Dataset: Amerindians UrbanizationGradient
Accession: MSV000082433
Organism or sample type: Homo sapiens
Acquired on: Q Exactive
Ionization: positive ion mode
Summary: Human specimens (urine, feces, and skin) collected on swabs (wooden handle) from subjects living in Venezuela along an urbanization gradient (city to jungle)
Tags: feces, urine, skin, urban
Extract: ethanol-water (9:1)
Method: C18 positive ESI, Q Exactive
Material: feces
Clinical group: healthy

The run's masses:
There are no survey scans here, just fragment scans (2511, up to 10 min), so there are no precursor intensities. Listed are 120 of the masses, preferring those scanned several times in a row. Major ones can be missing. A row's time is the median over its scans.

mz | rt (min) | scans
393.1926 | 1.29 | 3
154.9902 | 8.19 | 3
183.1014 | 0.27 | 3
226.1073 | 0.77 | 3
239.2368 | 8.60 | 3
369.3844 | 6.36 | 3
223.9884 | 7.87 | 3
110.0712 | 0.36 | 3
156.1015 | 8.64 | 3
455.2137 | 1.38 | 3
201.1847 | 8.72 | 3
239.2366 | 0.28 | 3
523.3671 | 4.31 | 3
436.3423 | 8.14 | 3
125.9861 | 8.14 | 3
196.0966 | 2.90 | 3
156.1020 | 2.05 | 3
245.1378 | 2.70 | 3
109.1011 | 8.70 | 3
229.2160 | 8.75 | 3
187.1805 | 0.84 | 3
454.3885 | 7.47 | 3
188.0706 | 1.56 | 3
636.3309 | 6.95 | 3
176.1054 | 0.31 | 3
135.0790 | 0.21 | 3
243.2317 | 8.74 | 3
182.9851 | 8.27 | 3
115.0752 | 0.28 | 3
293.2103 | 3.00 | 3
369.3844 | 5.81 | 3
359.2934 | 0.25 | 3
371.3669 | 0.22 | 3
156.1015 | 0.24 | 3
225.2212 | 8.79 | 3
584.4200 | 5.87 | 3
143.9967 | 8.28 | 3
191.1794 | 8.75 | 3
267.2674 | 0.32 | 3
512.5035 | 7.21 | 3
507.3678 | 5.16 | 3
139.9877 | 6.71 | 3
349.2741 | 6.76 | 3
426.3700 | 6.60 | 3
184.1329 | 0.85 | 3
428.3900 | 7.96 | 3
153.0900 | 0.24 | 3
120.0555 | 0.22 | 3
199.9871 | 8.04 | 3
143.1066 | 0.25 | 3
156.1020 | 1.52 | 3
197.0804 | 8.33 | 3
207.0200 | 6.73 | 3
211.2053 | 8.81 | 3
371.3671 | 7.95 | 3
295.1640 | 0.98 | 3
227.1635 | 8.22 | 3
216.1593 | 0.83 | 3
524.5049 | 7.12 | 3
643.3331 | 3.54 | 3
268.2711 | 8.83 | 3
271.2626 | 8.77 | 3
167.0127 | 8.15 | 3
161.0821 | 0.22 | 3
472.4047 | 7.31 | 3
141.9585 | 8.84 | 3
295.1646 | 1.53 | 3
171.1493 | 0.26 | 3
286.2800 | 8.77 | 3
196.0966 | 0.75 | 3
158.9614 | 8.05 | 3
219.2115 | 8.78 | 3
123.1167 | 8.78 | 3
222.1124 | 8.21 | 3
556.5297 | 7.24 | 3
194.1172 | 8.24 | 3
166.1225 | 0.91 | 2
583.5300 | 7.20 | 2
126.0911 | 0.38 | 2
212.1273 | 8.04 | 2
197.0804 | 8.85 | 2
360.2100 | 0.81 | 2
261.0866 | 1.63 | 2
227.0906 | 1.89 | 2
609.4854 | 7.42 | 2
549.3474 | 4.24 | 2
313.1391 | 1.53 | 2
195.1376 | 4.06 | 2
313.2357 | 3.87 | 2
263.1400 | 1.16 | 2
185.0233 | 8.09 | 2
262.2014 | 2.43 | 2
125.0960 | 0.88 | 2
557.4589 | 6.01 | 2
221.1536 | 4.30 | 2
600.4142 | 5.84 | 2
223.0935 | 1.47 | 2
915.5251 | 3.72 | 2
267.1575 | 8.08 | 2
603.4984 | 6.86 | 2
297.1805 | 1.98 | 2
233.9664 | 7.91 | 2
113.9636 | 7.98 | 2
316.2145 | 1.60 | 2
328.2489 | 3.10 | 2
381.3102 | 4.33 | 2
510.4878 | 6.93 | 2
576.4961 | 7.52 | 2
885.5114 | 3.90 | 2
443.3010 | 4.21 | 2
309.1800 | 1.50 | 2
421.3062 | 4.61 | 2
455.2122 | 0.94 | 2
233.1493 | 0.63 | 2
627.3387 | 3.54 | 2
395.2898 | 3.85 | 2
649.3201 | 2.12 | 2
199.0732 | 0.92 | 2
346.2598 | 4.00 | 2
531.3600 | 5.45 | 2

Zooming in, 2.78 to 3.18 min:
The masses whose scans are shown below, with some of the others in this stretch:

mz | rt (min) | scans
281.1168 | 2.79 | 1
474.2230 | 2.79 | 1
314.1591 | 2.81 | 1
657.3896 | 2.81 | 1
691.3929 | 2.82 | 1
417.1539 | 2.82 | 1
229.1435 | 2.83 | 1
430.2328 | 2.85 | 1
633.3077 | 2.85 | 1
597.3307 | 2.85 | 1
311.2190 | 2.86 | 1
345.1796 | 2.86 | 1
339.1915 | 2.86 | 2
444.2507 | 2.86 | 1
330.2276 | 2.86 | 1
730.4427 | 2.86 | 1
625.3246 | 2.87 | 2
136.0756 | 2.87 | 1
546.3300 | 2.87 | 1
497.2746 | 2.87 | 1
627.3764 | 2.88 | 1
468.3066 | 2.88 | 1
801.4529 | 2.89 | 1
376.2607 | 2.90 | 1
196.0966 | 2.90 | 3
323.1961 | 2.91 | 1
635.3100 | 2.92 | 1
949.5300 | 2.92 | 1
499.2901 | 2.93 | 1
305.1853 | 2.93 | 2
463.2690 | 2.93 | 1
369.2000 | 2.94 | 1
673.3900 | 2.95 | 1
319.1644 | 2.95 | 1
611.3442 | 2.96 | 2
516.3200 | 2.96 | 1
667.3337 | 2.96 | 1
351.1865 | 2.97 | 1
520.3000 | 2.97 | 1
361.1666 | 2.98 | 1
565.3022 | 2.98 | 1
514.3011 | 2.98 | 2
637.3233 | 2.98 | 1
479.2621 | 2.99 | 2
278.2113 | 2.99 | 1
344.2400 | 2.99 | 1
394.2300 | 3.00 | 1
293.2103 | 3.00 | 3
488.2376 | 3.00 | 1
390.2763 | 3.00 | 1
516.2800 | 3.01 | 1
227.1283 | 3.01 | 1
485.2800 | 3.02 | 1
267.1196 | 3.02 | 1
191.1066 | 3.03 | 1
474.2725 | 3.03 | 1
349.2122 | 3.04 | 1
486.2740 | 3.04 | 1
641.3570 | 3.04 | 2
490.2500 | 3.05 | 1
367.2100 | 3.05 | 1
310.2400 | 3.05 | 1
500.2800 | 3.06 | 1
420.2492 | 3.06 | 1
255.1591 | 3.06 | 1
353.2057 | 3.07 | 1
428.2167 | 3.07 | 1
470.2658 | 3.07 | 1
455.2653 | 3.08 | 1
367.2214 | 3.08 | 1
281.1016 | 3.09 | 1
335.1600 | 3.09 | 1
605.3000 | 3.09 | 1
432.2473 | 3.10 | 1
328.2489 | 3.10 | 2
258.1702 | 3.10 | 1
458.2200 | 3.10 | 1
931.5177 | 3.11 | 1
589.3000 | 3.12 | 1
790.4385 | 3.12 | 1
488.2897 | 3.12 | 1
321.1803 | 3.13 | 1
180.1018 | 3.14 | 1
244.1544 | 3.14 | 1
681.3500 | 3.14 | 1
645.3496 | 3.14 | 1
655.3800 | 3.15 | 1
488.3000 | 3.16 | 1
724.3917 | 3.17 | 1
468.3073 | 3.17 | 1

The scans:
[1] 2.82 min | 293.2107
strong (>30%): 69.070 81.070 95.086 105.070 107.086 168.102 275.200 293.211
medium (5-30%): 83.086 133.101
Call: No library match. No formula scored well. Neutral losses: H2O to 275.200. Fragments with one fitting formula: 133.101 C10H13+, 107.086 C8H11+, 105.070 C8H9+, 95.086 C7H11+, 83.086 C6H11+, 81.070 C6H9+, 69.070 C5H9+.

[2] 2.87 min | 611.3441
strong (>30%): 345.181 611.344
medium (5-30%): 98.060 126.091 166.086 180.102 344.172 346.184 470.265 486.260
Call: Ion C33H47N4O7+, likely [M+H]+ of C33H46N4O7; structure open. Likely class: Tetrapyrroles and derivatives.
Ranked candidates for C33H46N4O7 [M+H]+: CCC1C(C=C2NC(Cc3[nH]c(CC4NC(=O)C(C(C)O)=C4C)c(C)c3CCC(=O)O)=C(CCC(=O)O)C2C)NC(=O)C1C 0.09 | CCC1C(CC2=NC(Cc3[nH]c(CC4NC(=O)C(CCO)=C4C)c(C)c3CCC(=O)O)C(CCC(=O)O)=C2C)NC(=O)C1C (in silico) 0.07 | CCC1=C(C)C(Cc2[nH]c(Cc3[nH]c(CC4NC(=O)C(C)C4CCO)c(C)c3CCC(=O)O)c(CCC(=O)O)c2C)NC1=O (in silico) 0.04 | not listed 0.80
Peaks: 611.344 C33H47N4O7+ precursor | 486.260 C26H36N3O6+ | 470.265 C26H36N3O5+ | 345.181 C19H25N2O4+ | 344.172 C16H26NO7+ | 180.102 C10H14NO2+ | 166.086 C9H12NO2+ | 126.091 C7H12NO+ | 98.060 C5H8NO+

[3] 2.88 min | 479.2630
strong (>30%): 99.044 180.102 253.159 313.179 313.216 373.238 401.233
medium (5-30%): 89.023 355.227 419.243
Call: Ion C26H39O8+, likely [M+H]+ of C26H38O8; structure open.
Peaks: 419.243 C24H35O6+ (loss of C2H4O2) | 401.233 C24H33O5+ (loss of C2H6O3) | 373.238 C23H33O4+ | 355.227 C23H31O3+ | 313.216 C21H29O2+ | 313.179 C20H25O3+ | 253.159 C18H21O+ | 99.044 C5H7O2+ | 89.023 C3H5O3+

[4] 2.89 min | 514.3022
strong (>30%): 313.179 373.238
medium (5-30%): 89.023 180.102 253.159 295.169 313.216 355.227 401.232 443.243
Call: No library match. No formula scored well. Fragments with one fitting formula: 89.023 C3H5O3+.

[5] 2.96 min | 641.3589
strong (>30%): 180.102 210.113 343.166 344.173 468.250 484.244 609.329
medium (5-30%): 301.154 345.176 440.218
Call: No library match. No formula scored well.

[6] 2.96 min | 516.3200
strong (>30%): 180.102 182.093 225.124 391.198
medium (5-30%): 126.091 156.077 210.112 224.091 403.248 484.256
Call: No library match. No formula scored well.

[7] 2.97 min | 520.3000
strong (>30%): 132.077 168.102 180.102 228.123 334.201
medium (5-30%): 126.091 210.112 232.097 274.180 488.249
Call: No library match. No formula scored well.

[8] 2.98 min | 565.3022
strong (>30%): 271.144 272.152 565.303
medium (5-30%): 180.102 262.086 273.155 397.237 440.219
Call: Best ion formula, uncertain: C31H41N4O6+.
Peaks: 565.303 C31H41N4O6+ precursor | 440.219 C24H30N3O5+ | 272.152 C16H20N2O2+• | 271.144 C16H19N2O2+ | 262.086 C17H12NO2+ | 180.102 C10H14NO2+

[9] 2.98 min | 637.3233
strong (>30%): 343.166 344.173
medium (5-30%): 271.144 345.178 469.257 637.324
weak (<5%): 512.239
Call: Ion C34H45N4O8+, likely [2M+H]+ of C17H22N2O4; structure open. Another ion of the same compound would help confirm this.
Peaks: 637.324 C34H45N4O8+ precursor | 343.166 C19H23N2O4+ | 271.144 C16H19N2O2+

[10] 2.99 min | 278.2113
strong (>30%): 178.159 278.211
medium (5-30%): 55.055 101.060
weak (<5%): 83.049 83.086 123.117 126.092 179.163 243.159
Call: The ion is C17H28NO2+.
Peaks: 278.211 C17H28NO2+ precursor | 178.159 C12H20N+ | 126.092 C7H12NO+ | 123.117 C9H15+ | 101.060 C5H9O2+ | 83.086 C6H11+ | 83.049 C5H7O+ | 55.055 C4H7+

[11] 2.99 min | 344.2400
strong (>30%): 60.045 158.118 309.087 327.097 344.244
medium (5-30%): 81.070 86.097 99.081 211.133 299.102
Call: Best ion formula, uncertain: C18H34NO5+. A better scan would help confirm this.
Peaks: 344.244 C18H34NO5+ precursor | 211.133 C12H19O3+ | 158.118 C8H16NO2+ | 99.081 C6H11O+ | 86.097 C5H12N+ | 81.070 C6H9+ | 60.045 C2H6NO+

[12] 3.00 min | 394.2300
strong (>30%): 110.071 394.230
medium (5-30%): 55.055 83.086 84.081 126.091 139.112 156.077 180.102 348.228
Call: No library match. No formula scored well. Fragments with one fitting formula: 84.081 C5H10N+, 83.086 C6H11+, 55.055 C4H7+.

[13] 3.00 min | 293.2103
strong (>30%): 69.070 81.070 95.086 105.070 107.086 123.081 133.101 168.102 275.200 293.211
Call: Ion C18H29O3+, likely [M+H]+ of C18H28O3; structure open. Likely class: Fatty Acyls.
Peaks: 293.211 C18H29O3+ precursor | 275.200 C18H27O2+ (loss of H2O) | 133.101 C10H13+ | 123.081 C8H11O+ | 107.086 C8H11+ | 105.070 C8H9+ | 95.086 C7H11+ | 81.070 C6H9+ | 69.070 C5H9+

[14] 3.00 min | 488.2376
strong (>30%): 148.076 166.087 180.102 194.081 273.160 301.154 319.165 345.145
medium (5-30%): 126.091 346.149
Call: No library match. Formula candidates: C23H39NO8P+, score 0.46; C25H34N3O7+, score 0.24.

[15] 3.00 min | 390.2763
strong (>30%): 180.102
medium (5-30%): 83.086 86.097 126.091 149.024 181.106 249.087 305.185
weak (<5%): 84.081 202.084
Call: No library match. No formula scored well. Fragments with one fitting formula: 86.097 C5H12N+, 83.086 C6H11+.

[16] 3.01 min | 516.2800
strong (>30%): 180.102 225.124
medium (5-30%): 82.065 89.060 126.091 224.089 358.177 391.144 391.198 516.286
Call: Best ion formula, uncertain: C25H42NO10+. Another ion of the same compound would help confirm this.
Peaks: 516.286 C25H42NO10+ precursor | 391.198 C18H31O9+ | 180.102 C10H14NO2+ | 126.091 C7H12NO+ | 89.060 C4H9O2+ | 82.065 C5H8N+

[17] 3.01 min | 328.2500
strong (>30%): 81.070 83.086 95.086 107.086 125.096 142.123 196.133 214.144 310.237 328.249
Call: The ion is C18H34NO4+.
Peaks: 328.249 C18H34NO4+ precursor | 310.237 C18H32NO3+ (loss of H2O) | 214.144 C11H20NO3+ | 196.133 C11H18NO2+ | 142.123 C8H16NO+ | 125.096 C8H13O+ | 107.086 C8H11+ | 95.086 C7H11+ | 83.086 C6H11+ | 81.070 C6H9+

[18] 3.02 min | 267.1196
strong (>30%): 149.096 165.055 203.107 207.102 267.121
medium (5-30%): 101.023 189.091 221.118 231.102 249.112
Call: Ion C12H20NaO5+, likely [M+Na]+ of C12H20O5; structure open. A better scan would help confirm this.
Peaks: 267.121 C12H20NaO5+ precursor | 207.102 C12H15O3+ | 189.091 C12H13O2+ | 165.055 C9H9O3+ | 149.096 C10H13O+ | 101.023 C4H5O3+

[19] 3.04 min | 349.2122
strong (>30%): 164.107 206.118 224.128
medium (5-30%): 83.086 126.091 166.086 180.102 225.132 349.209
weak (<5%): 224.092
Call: The ion is C19H29N2O4+. A better scan would help confirm this.
Peaks: 349.209 C19H29N2O4+ precursor | 224.128 C12H18NO3+ | 224.092 C11H14NO4+ | 206.118 C12H16NO2+ | 180.102 C10H14NO2+ | 166.086 C9H12NO2+ | 164.107 C10H14NO+ | 126.091 C7H12NO+ | 83.086 C6H11+

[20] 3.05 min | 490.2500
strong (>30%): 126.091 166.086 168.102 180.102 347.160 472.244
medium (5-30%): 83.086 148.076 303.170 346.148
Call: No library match. No formula scored well. Fragments with one fitting formula: 83.086 C6H11+.

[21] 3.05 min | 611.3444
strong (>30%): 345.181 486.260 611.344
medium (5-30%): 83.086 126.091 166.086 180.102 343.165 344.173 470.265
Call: Ion C33H47N4O7+, likely [M+H]+ of C33H46N4O7; structure open. Likely class: Tetrapyrroles and derivatives.
Ranked candidates for C33H46N4O7 [M+H]+: CCC1C(C=C2NC(Cc3[nH]c(CC4NC(=O)C(C(C)O)=C4C)c(C)c3CCC(=O)O)=C(CCC(=O)O)C2C)NC(=O)C1C 0.09 | CCC1C(CC2=NC(Cc3[nH]c(CC4NC(=O)C(CCO)=C4C)c(C)c3CCC(=O)O)C(CCC(=O)O)=C2C)NC(=O)C1C (in silico) 0.07 | CCC1=C(C)C(Cc2[nH]c(Cc3[nH]c(CC4NC(=O)C(C)C4CCO)c(C)c3CCC(=O)O)c(CCC(=O)O)c2C)NC1=O (in silico) 0.04 | not listed 0.80
Peaks: 611.344 C33H47N4O7+ precursor | 486.260 C26H36N3O6+ | 470.265 C26H36N3O5+ | 345.181 C19H25N2O4+ | 343.165 C19H23N2O4+ | 180.102 C10H14NO2+ | 166.086 C9H12NO2+ | 126.091 C7H12NO+ | 83.086 C6H11+

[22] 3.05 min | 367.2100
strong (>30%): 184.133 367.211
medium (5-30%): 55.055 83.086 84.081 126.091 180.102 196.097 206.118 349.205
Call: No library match. No formula scored well. Fragments with one fitting formula: 84.081 C5H10N+, 83.086 C6H11+, 55.055 C4H7+.

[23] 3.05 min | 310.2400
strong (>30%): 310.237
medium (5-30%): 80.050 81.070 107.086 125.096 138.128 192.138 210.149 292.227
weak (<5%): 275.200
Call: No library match. No formula scored well. Fragments with one fitting formula: 138.128 C9H16N+, 107.086 C8H11+, 81.070 C6H9+, 80.050 C5H6N+.

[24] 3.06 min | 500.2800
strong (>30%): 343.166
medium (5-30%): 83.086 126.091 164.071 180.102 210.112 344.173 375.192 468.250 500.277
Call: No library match. Formula candidates: C25H43NO7P+, score 0.10. Fragments with one fitting formula: 83.086 C6H11+.

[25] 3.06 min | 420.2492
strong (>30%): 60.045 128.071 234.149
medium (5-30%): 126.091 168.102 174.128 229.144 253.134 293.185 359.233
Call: Best ion formula, uncertain: C22H34N3O5+. A better scan would help confirm this.
Peaks: 359.233 C21H31N2O3+ (loss of CH3NO2) | 293.185 C16H25N2O3+ | 234.149 C14H20NO2+ | 229.144 C12H21O4+ | 174.128 C12H16N+ | 168.102 C9H14NO2+ | 128.071 C6H10NO2+ | 126.091 C7H12NO+ | 60.045 C2H6NO+

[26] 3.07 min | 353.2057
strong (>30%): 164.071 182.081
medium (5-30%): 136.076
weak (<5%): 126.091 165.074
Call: Best ion formula, uncertain: C18H29N2O5+.
Peaks: 182.081 C9H12NO3+ | 164.071 C9H10NO2+ | 136.076 C8H10NO+ | 126.091 C7H12NO+

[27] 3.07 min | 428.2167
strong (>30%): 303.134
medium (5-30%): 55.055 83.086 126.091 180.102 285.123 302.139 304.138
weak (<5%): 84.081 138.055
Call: Best ion formula, uncertain: C23H30N3O5+.
Peaks: 303.134 C16H19N2O4+ | 302.139 C17H20NO4+ | 285.123 C16H17N2O3+ | 180.102 C10H14NO2+ | 126.091 C7H12NO+ | 84.081 C5H10N+ | 83.086 C6H11+ | 55.055 C4H7+

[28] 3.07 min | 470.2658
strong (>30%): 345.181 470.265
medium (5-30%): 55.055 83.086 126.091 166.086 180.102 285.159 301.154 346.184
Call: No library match. No formula scored well. Fragments with one fitting formula: 83.086 C6H11+, 55.055 C4H7+.

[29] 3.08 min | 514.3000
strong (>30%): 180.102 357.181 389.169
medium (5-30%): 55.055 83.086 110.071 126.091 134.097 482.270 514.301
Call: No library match. No formula scored well. Fragments with one fitting formula: 134.097 C9H12N+, 83.086 C6H11+, 55.055 C4H7+.

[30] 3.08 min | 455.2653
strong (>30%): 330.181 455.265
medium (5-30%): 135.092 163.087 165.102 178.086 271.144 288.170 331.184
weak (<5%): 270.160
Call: The ion is C25H35N4O4+.
Peaks: 455.265 C25H35N4O4+ precursor | 330.181 C18H24N3O3+ | 288.170 C16H22N3O2+ | 271.144 C16H19N2O2+ | 178.086 C10H12NO2+ | 165.102 C9H13N2O+ | 163.087 C9H11N2O+ | 135.092 C8H11N2+

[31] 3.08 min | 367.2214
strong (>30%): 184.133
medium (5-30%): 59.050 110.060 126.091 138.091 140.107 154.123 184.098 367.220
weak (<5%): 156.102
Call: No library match. Formula candidates: C19H31N2O5+, score 0.85. Top candidate: [M+H]+ of C19H30N2O5. Under C19H31N2O5+: fragments: 184.133 C10H18NO2+, 184.098 C9H14NO3+, 156.102 C8H14NO2+, 154.123 C9H16NO+, 140.107 C8H14NO+, 138.091 C8H12NO+, 126.091 C7H12NO+, 110.060 C6H8NO+, 59.050 C3H7O+.

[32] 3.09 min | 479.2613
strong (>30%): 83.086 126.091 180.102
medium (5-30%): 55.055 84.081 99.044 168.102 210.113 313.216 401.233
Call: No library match. No formula scored well. Fragments with one fitting formula: 84.081 C5H10N+, 83.086 C6H11+, 55.055 C4H7+.

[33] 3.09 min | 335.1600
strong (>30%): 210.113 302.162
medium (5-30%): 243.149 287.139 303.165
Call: The ion is C17H23N2O5+. A better scan would help confirm this.

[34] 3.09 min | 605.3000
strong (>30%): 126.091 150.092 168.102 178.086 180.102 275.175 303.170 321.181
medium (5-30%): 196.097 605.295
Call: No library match. No formula scored well.

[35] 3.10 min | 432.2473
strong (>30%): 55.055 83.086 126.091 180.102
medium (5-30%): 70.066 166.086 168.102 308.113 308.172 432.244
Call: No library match. Formula candidates: C23H34N3O5+, score 0.28. Fragments with one fitting formula: 83.086 C6H11+, 70.066 C4H8N+, 55.055 C4H7+.

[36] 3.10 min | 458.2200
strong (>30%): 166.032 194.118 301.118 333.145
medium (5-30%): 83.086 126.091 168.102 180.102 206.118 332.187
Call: Best ion formula, uncertain: C22H36NO7S+. Another ion of the same compound would help confirm this.
Peaks: 206.118 C12H16NO2+ | 194.118 C11H16NO2+ | 180.102 C10H14NO2+ | 168.102 C9H14NO2+ | 166.032 C8H8NOS+ | 126.091 C7H12NO+ | 83.086 C6H11+

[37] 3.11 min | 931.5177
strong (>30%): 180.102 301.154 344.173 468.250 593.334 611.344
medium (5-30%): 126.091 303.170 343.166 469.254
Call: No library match. No formula scored well.

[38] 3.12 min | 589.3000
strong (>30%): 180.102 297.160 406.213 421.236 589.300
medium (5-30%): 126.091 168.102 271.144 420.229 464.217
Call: Best ion formula, uncertain: C33H41N4O6+.
Ranked candidates for C33H40N4O6 [M+H]+: C=CC1=C(C)C(CC2=NC(=Cc3[nH]c(CC4NC(=O)C(C)=C4CC)c(C)c3CCC(=O)O)C(CCC(=O)O)=C2C)NC1=O 0.14 | not listed 0.86
Peaks: 589.300 C33H41N4O6+ precursor | 464.217 C26H30N3O5+ | 420.229 C25H30N3O3+ | 406.213 C24H28N3O3+ | 297.160 C18H21N2O2+ | 271.144 C16H19N2O2+ | 180.102 C10H14NO2+ | 168.102 C9H14NO2+ | 126.091 C7H12NO+

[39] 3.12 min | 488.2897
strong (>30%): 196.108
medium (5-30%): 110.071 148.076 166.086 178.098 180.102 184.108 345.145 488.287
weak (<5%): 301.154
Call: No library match. Formula candidates: C30H38N3O3+, score 0.23.

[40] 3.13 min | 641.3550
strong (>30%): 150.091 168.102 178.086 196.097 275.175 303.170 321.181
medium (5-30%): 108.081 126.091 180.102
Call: Best ion formula, uncertain: C34H49N4O8+. Another ion of the same compound would help confirm this.
Peaks: 321.181 C17H25N2O4+ | 303.170 C17H23N2O3+ | 275.175 C16H23N2O2+ | 196.097 C10H14NO3+ | 180.102 C10H14NO2+ | 178.086 C10H12NO2+ | 168.102 C9H14NO2+ | 150.091 C9H12NO+ | 126.091 C7H12NO+ | 108.081 C7H10N+

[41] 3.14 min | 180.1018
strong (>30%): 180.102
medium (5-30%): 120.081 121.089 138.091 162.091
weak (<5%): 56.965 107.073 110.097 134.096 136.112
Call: The ion is C10H14NO2+.
Peaks: 180.102 C10H14NO2+ precursor | 162.091 C10H12NO+ (loss of H2O) | 138.091 C8H12NO+ (loss of C2H2O) | 136.112 C9H14N+ (loss of CO2) | 134.096 C9H12N+ (loss of CH2O2) | 120.081 C8H10N+ (loss of C2H4O2) | 110.097 C7H12N+ (loss of C3H2O2)

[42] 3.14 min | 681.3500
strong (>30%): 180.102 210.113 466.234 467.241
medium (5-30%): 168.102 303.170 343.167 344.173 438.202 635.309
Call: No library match. No formula scored well. Neutral losses: C2H6O to 635.309.

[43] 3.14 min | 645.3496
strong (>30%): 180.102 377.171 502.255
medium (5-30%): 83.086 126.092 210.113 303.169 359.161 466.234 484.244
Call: Ion C33H49N4O9+, likely [M+H]+ of C33H48N4O9; structure open.
Peaks: 502.255 C26H36N3O7+ | 484.244 C26H34N3O6+ | 377.171 C19H25N2O6+ | 359.161 C19H23N2O5+ | 303.169 C17H23N2O3+ | 210.113 C11H16NO3+ | 180.102 C10H14NO2+ | 126.092 C7H12NO+ | 83.086 C6H11+

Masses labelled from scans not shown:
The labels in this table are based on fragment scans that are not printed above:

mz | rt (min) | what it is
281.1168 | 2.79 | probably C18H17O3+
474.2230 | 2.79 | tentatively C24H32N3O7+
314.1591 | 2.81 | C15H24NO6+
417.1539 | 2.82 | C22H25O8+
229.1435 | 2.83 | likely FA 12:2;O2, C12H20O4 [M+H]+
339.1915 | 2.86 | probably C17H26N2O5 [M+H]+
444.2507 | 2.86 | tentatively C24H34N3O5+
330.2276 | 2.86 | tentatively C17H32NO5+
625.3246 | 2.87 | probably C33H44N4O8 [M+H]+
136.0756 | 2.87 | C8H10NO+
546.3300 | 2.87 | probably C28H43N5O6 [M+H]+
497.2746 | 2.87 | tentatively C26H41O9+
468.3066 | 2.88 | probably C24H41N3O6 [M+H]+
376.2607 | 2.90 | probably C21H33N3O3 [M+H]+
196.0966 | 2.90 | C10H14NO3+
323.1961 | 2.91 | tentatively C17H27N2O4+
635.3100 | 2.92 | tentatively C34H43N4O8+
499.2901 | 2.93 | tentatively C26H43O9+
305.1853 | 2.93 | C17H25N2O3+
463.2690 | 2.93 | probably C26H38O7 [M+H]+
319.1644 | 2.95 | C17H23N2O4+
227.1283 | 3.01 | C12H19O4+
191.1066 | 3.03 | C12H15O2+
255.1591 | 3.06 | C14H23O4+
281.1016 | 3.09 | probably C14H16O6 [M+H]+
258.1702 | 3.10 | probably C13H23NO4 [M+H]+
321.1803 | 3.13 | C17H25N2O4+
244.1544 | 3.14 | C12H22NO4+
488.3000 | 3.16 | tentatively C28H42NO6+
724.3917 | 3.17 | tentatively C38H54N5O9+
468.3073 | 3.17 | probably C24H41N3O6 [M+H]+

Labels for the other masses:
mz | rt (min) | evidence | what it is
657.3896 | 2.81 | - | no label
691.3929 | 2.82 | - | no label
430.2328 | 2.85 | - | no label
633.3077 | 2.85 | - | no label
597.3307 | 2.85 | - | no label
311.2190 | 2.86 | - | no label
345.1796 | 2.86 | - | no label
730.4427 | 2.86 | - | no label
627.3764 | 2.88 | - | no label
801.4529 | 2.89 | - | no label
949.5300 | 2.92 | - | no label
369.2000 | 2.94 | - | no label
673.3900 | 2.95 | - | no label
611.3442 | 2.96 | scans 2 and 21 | probably C33H46N4O7 [M+H]+
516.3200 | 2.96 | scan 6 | no label
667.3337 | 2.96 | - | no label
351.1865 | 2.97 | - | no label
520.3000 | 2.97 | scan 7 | no label
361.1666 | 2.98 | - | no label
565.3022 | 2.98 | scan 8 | tentatively C31H41N4O6+
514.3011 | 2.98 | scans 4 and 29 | no label
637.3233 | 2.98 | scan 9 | probably C17H22N2O4 [2M+H]+
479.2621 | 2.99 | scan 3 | probably C26H38O8 [M+H]+
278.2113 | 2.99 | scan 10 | C17H28NO2+
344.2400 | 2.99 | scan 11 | tentatively C18H34NO5+
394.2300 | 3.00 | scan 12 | no label
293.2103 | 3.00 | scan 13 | probably C18H28O3 [M+H]+
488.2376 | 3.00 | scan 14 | no label
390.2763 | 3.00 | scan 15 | no label
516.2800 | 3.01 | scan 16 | tentatively C25H42NO10+
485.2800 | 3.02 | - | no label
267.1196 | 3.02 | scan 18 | probably C12H20O5 [M+Na]+
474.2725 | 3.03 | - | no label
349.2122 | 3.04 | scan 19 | probably C19H29N2O4+
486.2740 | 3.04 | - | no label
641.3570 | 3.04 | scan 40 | tentatively C34H49N4O8+
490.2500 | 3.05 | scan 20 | no label
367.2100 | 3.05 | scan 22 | no label
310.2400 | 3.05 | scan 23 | no label
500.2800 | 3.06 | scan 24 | no label
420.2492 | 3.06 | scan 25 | tentatively C22H34N3O5+
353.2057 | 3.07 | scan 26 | tentatively C18H29N2O5+
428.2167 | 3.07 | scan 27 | tentatively C23H30N3O5+
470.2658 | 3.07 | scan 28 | no label
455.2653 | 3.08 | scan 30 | C25H35N4O4+
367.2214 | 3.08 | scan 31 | no label
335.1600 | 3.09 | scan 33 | probably C17H23N2O5+
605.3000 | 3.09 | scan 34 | no label
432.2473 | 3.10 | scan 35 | no label
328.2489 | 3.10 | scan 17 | C18H34NO4+
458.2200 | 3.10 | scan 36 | tentatively C22H36NO7S+
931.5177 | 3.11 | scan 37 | no label
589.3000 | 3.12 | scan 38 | tentatively C33H41N4O6+
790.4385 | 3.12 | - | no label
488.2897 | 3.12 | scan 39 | no label
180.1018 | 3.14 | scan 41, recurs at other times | C10H14NO2+ (perhaps background, or a peak's tail)
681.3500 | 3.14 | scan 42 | no label
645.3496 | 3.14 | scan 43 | probably C33H48N4O9 [M+H]+
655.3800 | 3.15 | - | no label